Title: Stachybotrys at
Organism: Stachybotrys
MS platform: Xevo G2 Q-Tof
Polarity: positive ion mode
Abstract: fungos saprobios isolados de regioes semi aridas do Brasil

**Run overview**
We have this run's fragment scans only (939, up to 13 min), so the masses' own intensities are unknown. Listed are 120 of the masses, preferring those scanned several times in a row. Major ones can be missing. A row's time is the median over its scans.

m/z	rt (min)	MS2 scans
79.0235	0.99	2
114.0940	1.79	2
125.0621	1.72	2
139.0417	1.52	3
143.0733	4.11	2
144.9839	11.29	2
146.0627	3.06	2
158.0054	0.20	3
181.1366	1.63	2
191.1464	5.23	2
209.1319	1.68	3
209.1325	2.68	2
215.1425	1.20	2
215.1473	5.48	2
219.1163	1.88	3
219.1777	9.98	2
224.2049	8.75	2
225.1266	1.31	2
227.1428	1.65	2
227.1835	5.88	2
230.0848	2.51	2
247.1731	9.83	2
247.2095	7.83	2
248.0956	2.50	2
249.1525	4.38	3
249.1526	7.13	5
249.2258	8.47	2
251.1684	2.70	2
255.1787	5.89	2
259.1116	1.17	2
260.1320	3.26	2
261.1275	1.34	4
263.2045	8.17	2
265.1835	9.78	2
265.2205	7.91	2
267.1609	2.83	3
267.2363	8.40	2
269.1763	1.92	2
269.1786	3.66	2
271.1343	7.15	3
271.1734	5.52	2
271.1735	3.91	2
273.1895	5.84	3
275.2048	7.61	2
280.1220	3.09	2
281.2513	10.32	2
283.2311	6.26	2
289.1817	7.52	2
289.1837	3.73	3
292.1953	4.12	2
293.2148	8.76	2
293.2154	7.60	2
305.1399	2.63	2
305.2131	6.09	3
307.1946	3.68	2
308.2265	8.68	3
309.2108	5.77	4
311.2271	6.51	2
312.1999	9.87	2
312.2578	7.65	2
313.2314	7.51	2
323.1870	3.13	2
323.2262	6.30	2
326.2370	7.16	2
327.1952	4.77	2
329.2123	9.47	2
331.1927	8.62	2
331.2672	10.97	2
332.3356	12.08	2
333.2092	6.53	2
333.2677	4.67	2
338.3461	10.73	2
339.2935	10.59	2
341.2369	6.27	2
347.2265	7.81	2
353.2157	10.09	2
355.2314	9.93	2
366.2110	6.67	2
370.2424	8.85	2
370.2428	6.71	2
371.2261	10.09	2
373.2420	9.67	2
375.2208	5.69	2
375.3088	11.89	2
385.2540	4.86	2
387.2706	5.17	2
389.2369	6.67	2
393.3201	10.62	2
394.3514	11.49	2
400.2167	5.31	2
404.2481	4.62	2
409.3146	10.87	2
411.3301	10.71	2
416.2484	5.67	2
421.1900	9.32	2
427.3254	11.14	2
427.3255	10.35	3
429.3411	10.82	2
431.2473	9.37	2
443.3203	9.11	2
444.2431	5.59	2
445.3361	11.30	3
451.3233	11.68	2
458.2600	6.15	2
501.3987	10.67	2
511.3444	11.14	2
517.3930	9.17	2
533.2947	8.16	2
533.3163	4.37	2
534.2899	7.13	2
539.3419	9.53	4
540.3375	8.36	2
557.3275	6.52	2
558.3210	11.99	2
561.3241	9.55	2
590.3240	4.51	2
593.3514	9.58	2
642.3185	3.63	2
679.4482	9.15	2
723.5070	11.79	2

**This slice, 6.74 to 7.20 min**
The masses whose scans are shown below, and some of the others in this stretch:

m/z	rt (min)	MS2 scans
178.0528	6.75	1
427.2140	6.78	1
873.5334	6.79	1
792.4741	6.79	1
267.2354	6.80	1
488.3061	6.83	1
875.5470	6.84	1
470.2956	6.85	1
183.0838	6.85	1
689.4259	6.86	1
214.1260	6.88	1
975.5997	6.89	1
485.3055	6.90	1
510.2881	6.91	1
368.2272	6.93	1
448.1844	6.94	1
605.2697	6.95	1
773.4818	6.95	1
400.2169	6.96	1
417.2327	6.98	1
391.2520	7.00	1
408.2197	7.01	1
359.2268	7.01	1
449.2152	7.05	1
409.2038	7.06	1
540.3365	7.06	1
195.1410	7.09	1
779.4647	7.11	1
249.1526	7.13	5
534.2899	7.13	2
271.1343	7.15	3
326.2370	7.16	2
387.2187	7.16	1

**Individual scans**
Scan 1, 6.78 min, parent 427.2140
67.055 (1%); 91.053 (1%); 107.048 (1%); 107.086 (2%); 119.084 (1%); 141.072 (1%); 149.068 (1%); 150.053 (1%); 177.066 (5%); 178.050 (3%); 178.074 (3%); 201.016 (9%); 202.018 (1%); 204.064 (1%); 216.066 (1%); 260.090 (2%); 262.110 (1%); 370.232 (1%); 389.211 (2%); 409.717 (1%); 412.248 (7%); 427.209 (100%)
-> By mass alone: 107.086 C8H11+, 67.055 C5H7+.

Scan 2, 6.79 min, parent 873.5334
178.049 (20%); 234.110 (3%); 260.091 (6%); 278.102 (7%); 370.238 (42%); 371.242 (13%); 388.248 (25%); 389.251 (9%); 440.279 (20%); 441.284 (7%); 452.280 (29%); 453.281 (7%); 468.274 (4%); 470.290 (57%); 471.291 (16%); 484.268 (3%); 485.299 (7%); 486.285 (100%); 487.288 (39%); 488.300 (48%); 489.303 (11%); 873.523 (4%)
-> Tentative composition C51H73N2O10+. Estimated probability 0.58.
Annotated peaks: 873.523 C51H73N2O10+ (precursor) | 488.300 C28H42NO6+ | 486.285 C28H40NO6+ | 485.299 C28H41N2O5+ | 470.290 C28H40NO5+ | 452.280 C28H38NO4+ | 440.279 C27H38NO4+ | 388.248 C23H34NO4+ | 370.238 C23H32NO3+ | 278.102 C14H16NO5+ | 260.091 C14H14NO4+ | 178.049 C9H8NO3+
Candidates for C51H72N2O10 [M+H]+, with the chance of each: CC(C)=CCCC(C)=CCCC1(C)Oc2c(c(O)cc3c2CN(CCCC(C(=O)O)N2Cc4c(cc(O)c5c4OC(C)(CCC=C(C)CCC=C(C)C)C(O)C5)C2O)C3O)CC1O: 0.16 | none of these: 0.84

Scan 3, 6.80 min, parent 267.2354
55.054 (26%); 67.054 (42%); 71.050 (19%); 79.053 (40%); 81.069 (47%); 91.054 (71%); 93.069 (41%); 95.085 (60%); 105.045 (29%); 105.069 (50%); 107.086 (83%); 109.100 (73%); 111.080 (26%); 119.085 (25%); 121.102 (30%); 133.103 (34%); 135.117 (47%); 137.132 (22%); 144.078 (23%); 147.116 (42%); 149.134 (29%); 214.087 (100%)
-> Ion C17H31O2+, likely [M+H]+ of C17H30O2; structure open. Estimated probability 0.72.
Annotated peaks: 137.132 C10H17+ | 135.117 C10H15+ | 121.102 C9H13+ | 119.085 C9H11+ | 111.080 C7H11O+ | 109.100 C8H13+ | 105.069 C8H9+ | 95.085 C7H11+ | 93.069 C7H9+ | 91.054 C7H7+ | 81.069 C6H9+ | 79.053 C6H7+ | 71.050 C4H7O+ | 67.054 C5H7+ | 55.054 C4H7+

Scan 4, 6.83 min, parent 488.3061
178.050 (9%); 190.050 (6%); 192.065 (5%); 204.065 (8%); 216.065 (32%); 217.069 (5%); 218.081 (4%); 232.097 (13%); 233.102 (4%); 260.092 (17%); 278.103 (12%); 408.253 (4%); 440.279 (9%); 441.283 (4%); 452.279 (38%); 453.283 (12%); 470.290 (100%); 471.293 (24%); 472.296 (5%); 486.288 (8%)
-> Ion C28H42NO6+, likely [M+H]+ of C28H41NO6; structure open. Estimated probability 0.99.
Annotated peaks: 470.290 C28H40NO5+ loss of H2O | 452.279 C28H38NO4+ loss of 2 H2O | 440.279 C27H38NO4+ loss of CH4O2 | 278.103 C14H16NO5+ | 260.092 C14H14NO4+ | 232.097 C13H14NO3+ | 218.081 C12H12NO3+ | 216.065 C12H10NO3+ | 204.065 C11H10NO3+ | 192.065 C10H10NO3+ | 190.050 C10H8NO3+ | 178.050 C9H8NO3+

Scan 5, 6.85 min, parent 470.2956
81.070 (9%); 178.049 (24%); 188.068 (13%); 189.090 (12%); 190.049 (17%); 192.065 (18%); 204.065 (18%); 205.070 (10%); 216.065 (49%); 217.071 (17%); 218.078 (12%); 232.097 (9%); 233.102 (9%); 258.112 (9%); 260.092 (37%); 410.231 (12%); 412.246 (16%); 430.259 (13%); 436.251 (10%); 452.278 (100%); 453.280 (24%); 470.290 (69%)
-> Appears at about the same time as scan 4, and the two masses fit one molecule, C28H41NO6, as [M+H]+ there and [M+H-H2O]+ here. So this ion is probably C28H40NO5+.
Annotated peaks: 470.290 C28H40NO5+ (precursor) | 452.278 C28H38NO4+ loss of H2O | 430.259 C25H36NO5+ loss of C3H4 | 412.246 C25H34NO4+ loss of C3H6O | 410.231 C25H32NO4+ loss of C3H8O | 260.092 C14H14NO4+ | 258.112 C15H16NO3+ | 232.097 C13H14NO3+ | 216.065 C12H10NO3+ | 204.065 C11H10NO3+ | 192.065 C10H10NO3+ | 190.049 C10H8NO3+ | 189.090 C12H13O2+ | 178.049 C9H8NO3+ | 81.070 C6H9+
Candidates for C28H39NO5 [M+H]+, with the chance of each: CC1CCC2C(C)(C)CCCC2(C)C12Cc1c(O)cc3c(c1O2)CN(CCCCC(=O)O)C3=O (in silico): 0.09 | CC(C)=CCCC(C)=CCCC(C)=CCc1c(O)cc2c(c1O)CN(CCCCC(=O)O)C2=O (in silico): 0.06 | none of these: 0.85

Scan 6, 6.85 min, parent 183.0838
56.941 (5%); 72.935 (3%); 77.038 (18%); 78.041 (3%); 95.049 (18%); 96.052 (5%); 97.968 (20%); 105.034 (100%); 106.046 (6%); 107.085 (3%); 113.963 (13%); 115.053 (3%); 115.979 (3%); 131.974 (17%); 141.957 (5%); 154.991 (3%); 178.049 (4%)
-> [M+H]+ of C13H10O, probably Benzophenone, O=C(c1ccccc1)c1ccccc1. Estimated probability 0.71. Class: Benzene and substituted derivatives.
Annotated peaks: 105.034 C7H5O+ benzoyl | 95.049 C6H7O+ loss of C7H4 | 77.038 C6H5+ phenyl
Candidates for C13H10O [M+H]+, with the chance of each: Benzophenone, O=C(c1ccccc1)c1ccccc1: 0.71 | 1-phenylhepta-2,4-diyn-1-one, CCC#CC#CC(=O)c1ccccc1: 0.06 | 2-cyclopenta-2,4-dien-1-ylidene-1-phenylethanone, O=C(C=C1C=CC=C1)c1ccccc1: 0.05 | C=C1C=CC=C1C(=O)c1ccccc1 (in silico): 0.03 | none of these: 0.15

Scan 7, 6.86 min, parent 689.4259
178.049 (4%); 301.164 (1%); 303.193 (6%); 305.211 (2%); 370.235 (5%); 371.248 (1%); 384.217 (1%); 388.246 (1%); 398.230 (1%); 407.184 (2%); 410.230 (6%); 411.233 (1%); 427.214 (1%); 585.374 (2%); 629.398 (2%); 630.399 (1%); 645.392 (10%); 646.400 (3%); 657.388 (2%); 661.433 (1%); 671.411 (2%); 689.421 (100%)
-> Tentative composition C33H58N6NaO8+. Estimated probability 0.57.
Annotated peaks: 689.421 C33H58N6NaO8+ (precursor) | 671.411 C33H56N6NaO7+ loss of H2O | 630.399 C32H55N4NaO7+• | 629.398 C31H54N6NaO6+ loss of C2H4O2 | 427.214 C17H32N4NaO7+ | 407.184 C12H28N6NaO8+ | 384.217 C23H30NO4+ | 305.211 C19H29O3+ | 178.049 C9H8NO3+
Candidates for C33H58N6O8 [M+Na]+, with the chance of each: CCCCCCC1OC(=O)CNC(=O)C(C(C)O)NC(=O)C(CN)NC(=O)C(C2CCCCC2)NC(=O)C(CCC)N(C)C(=O)C1C: 0.21 | CCCC1C(=O)NC(C2CCCCCC2)C(=O)NC(CN)C(=O)NC(C(C)O)C(=O)NCC(=O)OC(CC(C)CC)C(C)C(=O)N1C: 0.03 | none of these: 0.76

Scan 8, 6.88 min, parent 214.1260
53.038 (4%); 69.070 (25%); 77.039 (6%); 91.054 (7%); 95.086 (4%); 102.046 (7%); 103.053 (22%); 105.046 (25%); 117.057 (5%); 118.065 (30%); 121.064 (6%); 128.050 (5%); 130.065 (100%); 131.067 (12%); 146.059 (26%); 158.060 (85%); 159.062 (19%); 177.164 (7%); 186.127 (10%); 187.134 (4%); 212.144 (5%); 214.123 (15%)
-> Ion C14H16NO+, likely [M+H]+ of C14H15NO; structure open. Estimated probability 0.86. Class: Indoles and derivatives.
Annotated peaks: 214.123 C14H16NO+ (precursor) | 186.127 C13H16N+ loss of CO | 158.060 C10H8NO+ loss of C4H8 | 146.059 C9H8NO+ loss of C5H8 | 130.065 C9H8N+ loss of C5H8O | 121.064 C8H9O+ loss of C6H7N | 118.065 C8H8N+ loss of C6H8O | 103.053 C8H7+ | 95.086 C7H11+ | 91.054 C7H7+ | 77.039 C6H5+ | 69.070 C5H9+ | 53.038 C4H5+
Candidates for C14H15NO [M+H]+, with the chance of each: 6-(3-methylbut-2-enyl)-1H-indole-3-carbaldehyde, CC(C)=CCc1ccc2c(C=O)c[nH]c2c1: 0.18 | CC(C)=CCc1ccc2[nH]cc(C=O)c2c1 (in silico): 0.03 | none of these: 0.79

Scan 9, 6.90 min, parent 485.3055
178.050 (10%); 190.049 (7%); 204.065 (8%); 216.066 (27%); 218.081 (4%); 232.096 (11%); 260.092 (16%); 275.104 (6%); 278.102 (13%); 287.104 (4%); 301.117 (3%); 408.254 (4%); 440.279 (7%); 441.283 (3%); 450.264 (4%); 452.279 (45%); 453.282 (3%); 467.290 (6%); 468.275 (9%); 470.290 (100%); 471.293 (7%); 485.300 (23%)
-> Ion C28H41N2O5+, likely [M+H]+ of C28H40N2O5; structure open.

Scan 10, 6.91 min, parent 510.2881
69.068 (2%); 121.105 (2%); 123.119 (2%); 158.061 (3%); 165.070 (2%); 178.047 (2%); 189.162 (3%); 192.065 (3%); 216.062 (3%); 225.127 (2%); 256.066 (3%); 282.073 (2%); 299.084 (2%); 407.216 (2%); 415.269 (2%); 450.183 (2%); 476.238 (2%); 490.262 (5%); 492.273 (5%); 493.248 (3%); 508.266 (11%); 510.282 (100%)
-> Tentative composition C28H41NNaO6+. This ion alone may not settle the call.

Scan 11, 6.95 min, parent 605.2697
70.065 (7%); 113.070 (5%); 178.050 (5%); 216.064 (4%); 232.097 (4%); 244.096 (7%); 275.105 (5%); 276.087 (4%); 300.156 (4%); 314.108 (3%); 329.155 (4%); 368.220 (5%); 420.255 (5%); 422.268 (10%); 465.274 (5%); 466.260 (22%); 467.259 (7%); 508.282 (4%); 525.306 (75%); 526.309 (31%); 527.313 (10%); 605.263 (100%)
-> Losses from the precursor: SO3 to 525.306. By mass alone: 113.070 C5H9N2O+, 70.065 C4H8N+.

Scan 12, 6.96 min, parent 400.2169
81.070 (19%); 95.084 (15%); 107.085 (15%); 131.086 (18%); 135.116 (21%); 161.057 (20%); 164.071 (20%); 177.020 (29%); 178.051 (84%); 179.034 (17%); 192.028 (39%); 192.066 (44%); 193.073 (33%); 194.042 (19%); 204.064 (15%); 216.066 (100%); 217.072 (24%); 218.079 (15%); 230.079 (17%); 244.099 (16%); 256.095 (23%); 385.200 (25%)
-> Tentative composition C23H30NO5+. Estimated probability 0.57.
Annotated peaks: 256.095 C15H14NO3+ | 230.079 C13H12NO3+ | 216.066 C12H10NO3+ | 193.073 C10H11NO3+• | 192.066 C10H10NO3+ | 192.028 C9H6NO4+ | 179.034 C9H7O4+ | 178.051 C9H8NO3+ | 164.071 C9H10NO2+ | 135.116 C10H15+ | 131.086 C10H11+ | 107.085 C8H11+ | 95.084 C7H11+ | 81.070 C6H9+

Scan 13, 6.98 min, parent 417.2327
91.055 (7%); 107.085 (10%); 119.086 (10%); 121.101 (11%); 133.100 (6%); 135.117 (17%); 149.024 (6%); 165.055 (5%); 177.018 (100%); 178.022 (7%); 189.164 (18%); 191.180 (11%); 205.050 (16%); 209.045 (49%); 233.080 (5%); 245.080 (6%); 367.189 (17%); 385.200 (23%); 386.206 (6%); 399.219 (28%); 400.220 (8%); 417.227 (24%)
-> Ion C24H33O6+, likely [M+H]+ of C24H32O6; structure open. Estimated probability 0.80.
Annotated peaks: 417.227 C24H33O6+ (precursor) | 385.200 C23H29O5+ loss of CH4O | 367.189 C23H27O4+ | 245.080 C14H13O4+ | 233.080 C13H13O4+ | 209.045 C10H9O5+ | 205.050 C11H9O4+ | 189.164 C14H21+ | 177.018 C9H5O4+ | 165.055 C9H9O3+ | 149.024 C8H5O3+ | 135.117 C10H15+ | 121.101 C9H13+ | 119.086 C9H11+ | 107.085 C8H11+ | 91.055 C7H7+
Candidates for C24H32O6 [M+H]+, with the chance of each: Stachartin G, COC1OC(=O)c2c1cc(O)c1c2OC2(C1)C(C)CCC1C(C)(C)C(O)CCC12C: 0.26 | none of these: 0.74

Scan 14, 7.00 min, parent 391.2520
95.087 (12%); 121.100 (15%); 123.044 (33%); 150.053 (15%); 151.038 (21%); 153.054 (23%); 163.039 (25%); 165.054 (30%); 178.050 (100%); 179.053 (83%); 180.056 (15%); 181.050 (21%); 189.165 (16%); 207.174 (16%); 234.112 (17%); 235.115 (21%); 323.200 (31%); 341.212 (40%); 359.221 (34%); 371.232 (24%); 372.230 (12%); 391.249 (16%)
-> Tentative composition C23H35O5+. Estimated probability 0.81.
Annotated peaks: 391.249 C23H35O5+ (precursor) | 372.230 C23H32O4+• | 359.221 C22H31O4+ loss of CH4O | 341.212 C22H29O3+ | 323.200 C22H27O2+ | 207.174 C14H23O+ | 181.050 C9H9O4+ | 165.054 C9H9O3+ | 163.039 C9H7O3+ | 153.054 C8H9O3+ | 151.038 C8H7O3+ | 123.044 C7H7O2+ | 121.100 C9H13+

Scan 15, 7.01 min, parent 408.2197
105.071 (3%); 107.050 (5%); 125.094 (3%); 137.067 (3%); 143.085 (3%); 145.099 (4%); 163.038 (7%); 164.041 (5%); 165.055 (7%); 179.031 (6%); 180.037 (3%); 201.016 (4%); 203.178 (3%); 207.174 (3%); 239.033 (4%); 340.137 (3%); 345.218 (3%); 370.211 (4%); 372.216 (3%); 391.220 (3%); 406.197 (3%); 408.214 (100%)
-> By mass alone: 143.085 C11H11+, 107.050 C7H7O+, 105.071 C8H9+.

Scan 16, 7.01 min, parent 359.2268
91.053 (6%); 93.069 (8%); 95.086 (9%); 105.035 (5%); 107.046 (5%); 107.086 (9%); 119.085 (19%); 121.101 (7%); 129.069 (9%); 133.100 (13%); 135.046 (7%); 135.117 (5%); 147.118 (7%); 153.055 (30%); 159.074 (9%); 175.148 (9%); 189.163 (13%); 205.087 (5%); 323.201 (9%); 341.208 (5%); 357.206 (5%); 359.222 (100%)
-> Tentative composition C22H31O4+. Estimated probability 0.59.
Annotated peaks: 359.222 C22H31O4+ (precursor) | 341.208 C22H29O3+ loss of H2O | 323.201 C22H27O2+ loss of 2 H2O | 189.163 C14H21+ | 175.148 C13H19+ | 153.055 C8H9O3+ | 135.117 C10H15+ | 133.100 C10H13+ | 129.069 C10H9+ | 121.101 C9H13+ | 119.085 C9H11+ | 107.086 C8H11+ | 95.086 C7H11+ | 93.069 C7H9+ | 91.053 C7H7+

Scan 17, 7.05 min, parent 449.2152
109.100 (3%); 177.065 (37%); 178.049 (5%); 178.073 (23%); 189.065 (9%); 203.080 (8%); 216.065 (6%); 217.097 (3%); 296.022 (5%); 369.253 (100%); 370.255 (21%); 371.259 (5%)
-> Ion C23H33N2O5S+, likely [M+H]+ of C23H32N2O5S; structure open. Estimated probability 0.88. Class: Prenol lipids.
Annotated peaks: 369.253 C23H33N2O2+ loss of SO3 | 216.065 C12H10NO3+ | 189.065 C10H9N2O2+ | 178.073 C9H10N2O2+• | 178.049 C9H8NO3+ | 177.065 C9H9N2O2+
Candidates for C23H32N2O5S [M+H]+, with the chance of each: Chartarutine D, CC(C)=CCCC(C)=CCCC(C)=CCc1c(O)cc2c(c1OS(=O)(=O)O)CN=C2N: 0.49 | none of these: 0.51

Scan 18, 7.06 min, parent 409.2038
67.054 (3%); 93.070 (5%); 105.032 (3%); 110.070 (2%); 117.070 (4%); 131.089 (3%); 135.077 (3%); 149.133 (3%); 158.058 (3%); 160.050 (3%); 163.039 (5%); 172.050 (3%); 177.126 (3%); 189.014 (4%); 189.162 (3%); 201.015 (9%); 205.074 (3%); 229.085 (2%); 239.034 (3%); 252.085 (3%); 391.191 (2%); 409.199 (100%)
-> By mass alone: 117.070 C9H9+, 93.070 C7H9+, 67.054 C5H7+.

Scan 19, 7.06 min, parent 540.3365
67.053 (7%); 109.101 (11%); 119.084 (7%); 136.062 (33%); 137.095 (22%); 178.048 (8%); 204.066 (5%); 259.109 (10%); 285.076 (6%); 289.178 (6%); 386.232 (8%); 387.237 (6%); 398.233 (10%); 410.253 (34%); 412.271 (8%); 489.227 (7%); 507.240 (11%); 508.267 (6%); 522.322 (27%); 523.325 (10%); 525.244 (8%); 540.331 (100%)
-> Losses from the precursor: H2O to 522.322. By mass alone: 109.101 C8H13+.

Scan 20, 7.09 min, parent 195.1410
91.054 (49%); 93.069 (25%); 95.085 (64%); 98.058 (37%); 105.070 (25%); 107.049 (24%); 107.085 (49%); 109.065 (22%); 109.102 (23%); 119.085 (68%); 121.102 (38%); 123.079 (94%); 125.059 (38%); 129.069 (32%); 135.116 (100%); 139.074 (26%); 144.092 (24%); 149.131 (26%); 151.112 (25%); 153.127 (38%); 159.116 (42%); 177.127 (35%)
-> Losses from the precursor: H2O to 177.127.

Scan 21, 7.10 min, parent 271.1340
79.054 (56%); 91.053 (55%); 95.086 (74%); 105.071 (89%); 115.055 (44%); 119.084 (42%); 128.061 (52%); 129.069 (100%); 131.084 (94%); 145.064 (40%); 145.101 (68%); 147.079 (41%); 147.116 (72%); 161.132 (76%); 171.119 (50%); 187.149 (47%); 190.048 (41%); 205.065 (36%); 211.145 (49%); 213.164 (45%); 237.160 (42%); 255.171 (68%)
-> The ion is C15H20NaO3+. This ion alone may not settle the call. Estimated probability 0.97.
Annotated peaks: 187.149 C14H19+ loss of CHNaO3 | 161.132 C12H17+ | 147.116 C11H15+ | 145.101 C11H13+ | 145.064 C10H9O+ | 129.069 C10H9+ | 128.061 C10H8+• | 115.055 C9H7+ | 105.071 C8H9+ | 95.086 C7H11+ | 91.053 C7H7+ | 79.054 C6H7+

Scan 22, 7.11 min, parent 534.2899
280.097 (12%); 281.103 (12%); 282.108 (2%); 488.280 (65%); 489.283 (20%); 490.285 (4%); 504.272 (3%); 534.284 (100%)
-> [M+H]+ of C32H39NO6; a weak lead is CC1CCC2C(C)(C)C(O)CCC2(C)C12Cc1c(O)cc3c(c1O2)CN(C(Cc1ccccc1)C(=O)O)C3=O or something close to it. Estimated probability 0.52. Class: Carboxylic acids and derivatives.
Annotated peaks: 534.284 C32H40NO6+ (precursor) | 504.272 C31H38NO5+ loss of CH2O | 488.280 C31H38NO4+ loss of CH2O2 | 280.097 C17H14NO3+
Candidates for C32H39NO6 [M+H]+, with the chance of each: CC1CCC2C(C)(C)C(O)CCC2(C)C12Cc1c(O)cc3c(c1O2)CN(C(Cc1ccccc1)C(=O)O)C3=O: 0.40 | CC1CCC2C(C)(C)C(O)CCC23Oc2c(c(OCc4ccccc4)cc4c2CN(CC(=O)O)C4=O)CC13C: 0.17 | none of these: 0.43

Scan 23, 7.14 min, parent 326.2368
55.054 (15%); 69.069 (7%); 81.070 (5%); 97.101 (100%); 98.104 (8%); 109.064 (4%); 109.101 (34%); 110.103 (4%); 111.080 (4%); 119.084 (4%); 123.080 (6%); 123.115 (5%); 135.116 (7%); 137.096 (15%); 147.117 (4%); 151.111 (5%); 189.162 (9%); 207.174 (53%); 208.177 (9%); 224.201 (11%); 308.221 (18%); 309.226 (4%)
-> The ion is C18H32NO4+. Estimated probability 1.00.
Annotated peaks: 308.221 C18H30NO3+ loss of H2O | 224.201 C14H26NO+ | 207.174 C14H23O+ | 189.162 C14H21+ | 151.111 C10H15O+ | 137.096 C9H13O+ | 135.116 C10H15+ | 123.080 C8H11O+ | 119.084 C9H11+ | 111.080 C7H11O+ | 109.101 C8H13+ | 97.101 C7H13+ | 81.070 C6H9+ | 69.069 C5H9+ | 55.054 C4H7+

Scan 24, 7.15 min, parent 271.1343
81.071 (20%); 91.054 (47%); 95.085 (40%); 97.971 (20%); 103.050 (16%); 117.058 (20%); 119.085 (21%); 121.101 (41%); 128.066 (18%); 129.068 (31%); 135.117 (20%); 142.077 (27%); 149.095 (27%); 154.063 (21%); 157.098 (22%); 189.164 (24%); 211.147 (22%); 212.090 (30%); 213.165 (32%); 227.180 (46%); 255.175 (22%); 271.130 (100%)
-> The ion is C15H20NaO3+. This ion alone may not settle the call.

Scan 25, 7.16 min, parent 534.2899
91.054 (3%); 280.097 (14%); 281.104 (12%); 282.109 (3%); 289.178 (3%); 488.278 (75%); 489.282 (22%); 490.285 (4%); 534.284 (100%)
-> [M+H]+ of C32H39NO6; a weak lead is CC1CCC2C(C)(C)C(O)CCC2(C)C12Cc1c(O)cc3c(c1O2)CN(C(Cc1ccccc1)C(=O)O)C3=O or something close to it. Estimated probability 0.52. Class: Carboxylic acids and derivatives.
Annotated peaks: 534.284 C32H40NO6+ (precursor) | 488.278 C31H38NO4+ loss of CH2O2 | 281.104 C17H15NO3+• | 280.097 C17H14NO3+
Candidates for C32H39NO6 [M+H]+, with the chance of each: CC1CCC2C(C)(C)C(O)CCC2(C)C12Cc1c(O)cc3c(c1O2)CN(C(Cc1ccccc1)C(=O)O)C3=O: 0.40 | CC1CCC2C(C)(C)C(O)CCC23Oc2c(c(OCc4ccccc4)cc4c2CN(CC(=O)O)C4=O)CC13C: 0.17 | none of these: 0.43

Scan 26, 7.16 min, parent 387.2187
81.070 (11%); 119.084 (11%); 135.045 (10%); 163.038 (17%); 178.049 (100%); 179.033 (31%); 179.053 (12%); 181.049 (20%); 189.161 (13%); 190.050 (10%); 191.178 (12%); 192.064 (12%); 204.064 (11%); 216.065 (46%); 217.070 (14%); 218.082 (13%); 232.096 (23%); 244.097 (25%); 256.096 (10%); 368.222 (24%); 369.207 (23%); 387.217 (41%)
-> The ion is C23H31O5+. A better scan would help confirm this. Some main peaks are unassigned, so the spectrum may be mixed.

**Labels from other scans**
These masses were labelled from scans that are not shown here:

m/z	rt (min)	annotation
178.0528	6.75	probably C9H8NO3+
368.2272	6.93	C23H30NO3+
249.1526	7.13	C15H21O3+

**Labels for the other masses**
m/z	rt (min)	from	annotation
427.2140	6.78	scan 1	unknown
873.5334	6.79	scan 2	tentatively C51H73N2O10+
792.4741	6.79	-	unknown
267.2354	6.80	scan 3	probably C17H30O2 [M+H]+
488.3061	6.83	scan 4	probably C28H41NO6 [M+H]+
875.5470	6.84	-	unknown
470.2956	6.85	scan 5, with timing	probably [M+H-H2O]+ of the molecule that gives 488.3061 (C28H41NO6)
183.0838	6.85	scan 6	likely Benzophenone, C13H10O [M+H]+, usually a lab contaminant
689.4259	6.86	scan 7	tentatively C33H58N6NaO8+
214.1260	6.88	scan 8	probably C14H15NO [M+H]+
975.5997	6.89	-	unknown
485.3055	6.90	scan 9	probably C28H40N2O5 [M+H]+
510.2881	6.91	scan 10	tentatively C28H41NNaO6+
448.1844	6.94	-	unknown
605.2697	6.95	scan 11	unknown
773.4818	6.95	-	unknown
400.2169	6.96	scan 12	tentatively C23H30NO5+
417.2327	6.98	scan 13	probably C24H32O6 [M+H]+
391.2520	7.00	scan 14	tentatively C23H35O5+
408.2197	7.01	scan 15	unknown
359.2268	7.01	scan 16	tentatively C22H31O4+
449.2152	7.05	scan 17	probably C23H32N2O5S [M+H]+
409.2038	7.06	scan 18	unknown
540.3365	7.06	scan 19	unknown
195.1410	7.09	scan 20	unknown
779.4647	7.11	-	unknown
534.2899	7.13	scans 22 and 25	tentatively CC1CCC2C(C)(C)C(O)CCC2(C)C12Cc1c(O)cc3c(c1O2)CN(C(Cc1ccccc1)C(=O)O)C3=O or an isomer, C32H39NO6 [M+H]+
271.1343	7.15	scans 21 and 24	probably C15H20NaO3+
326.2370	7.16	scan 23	C18H32NO4+
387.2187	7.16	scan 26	probably C23H31O5+ (the spectrum may be mixed)

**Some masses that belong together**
- At 6.83 min, 2 masses probably come from one molecule, C28H41NO6: 488.3061 [M+H]+ and 470.2956 [M+H-H2O]+.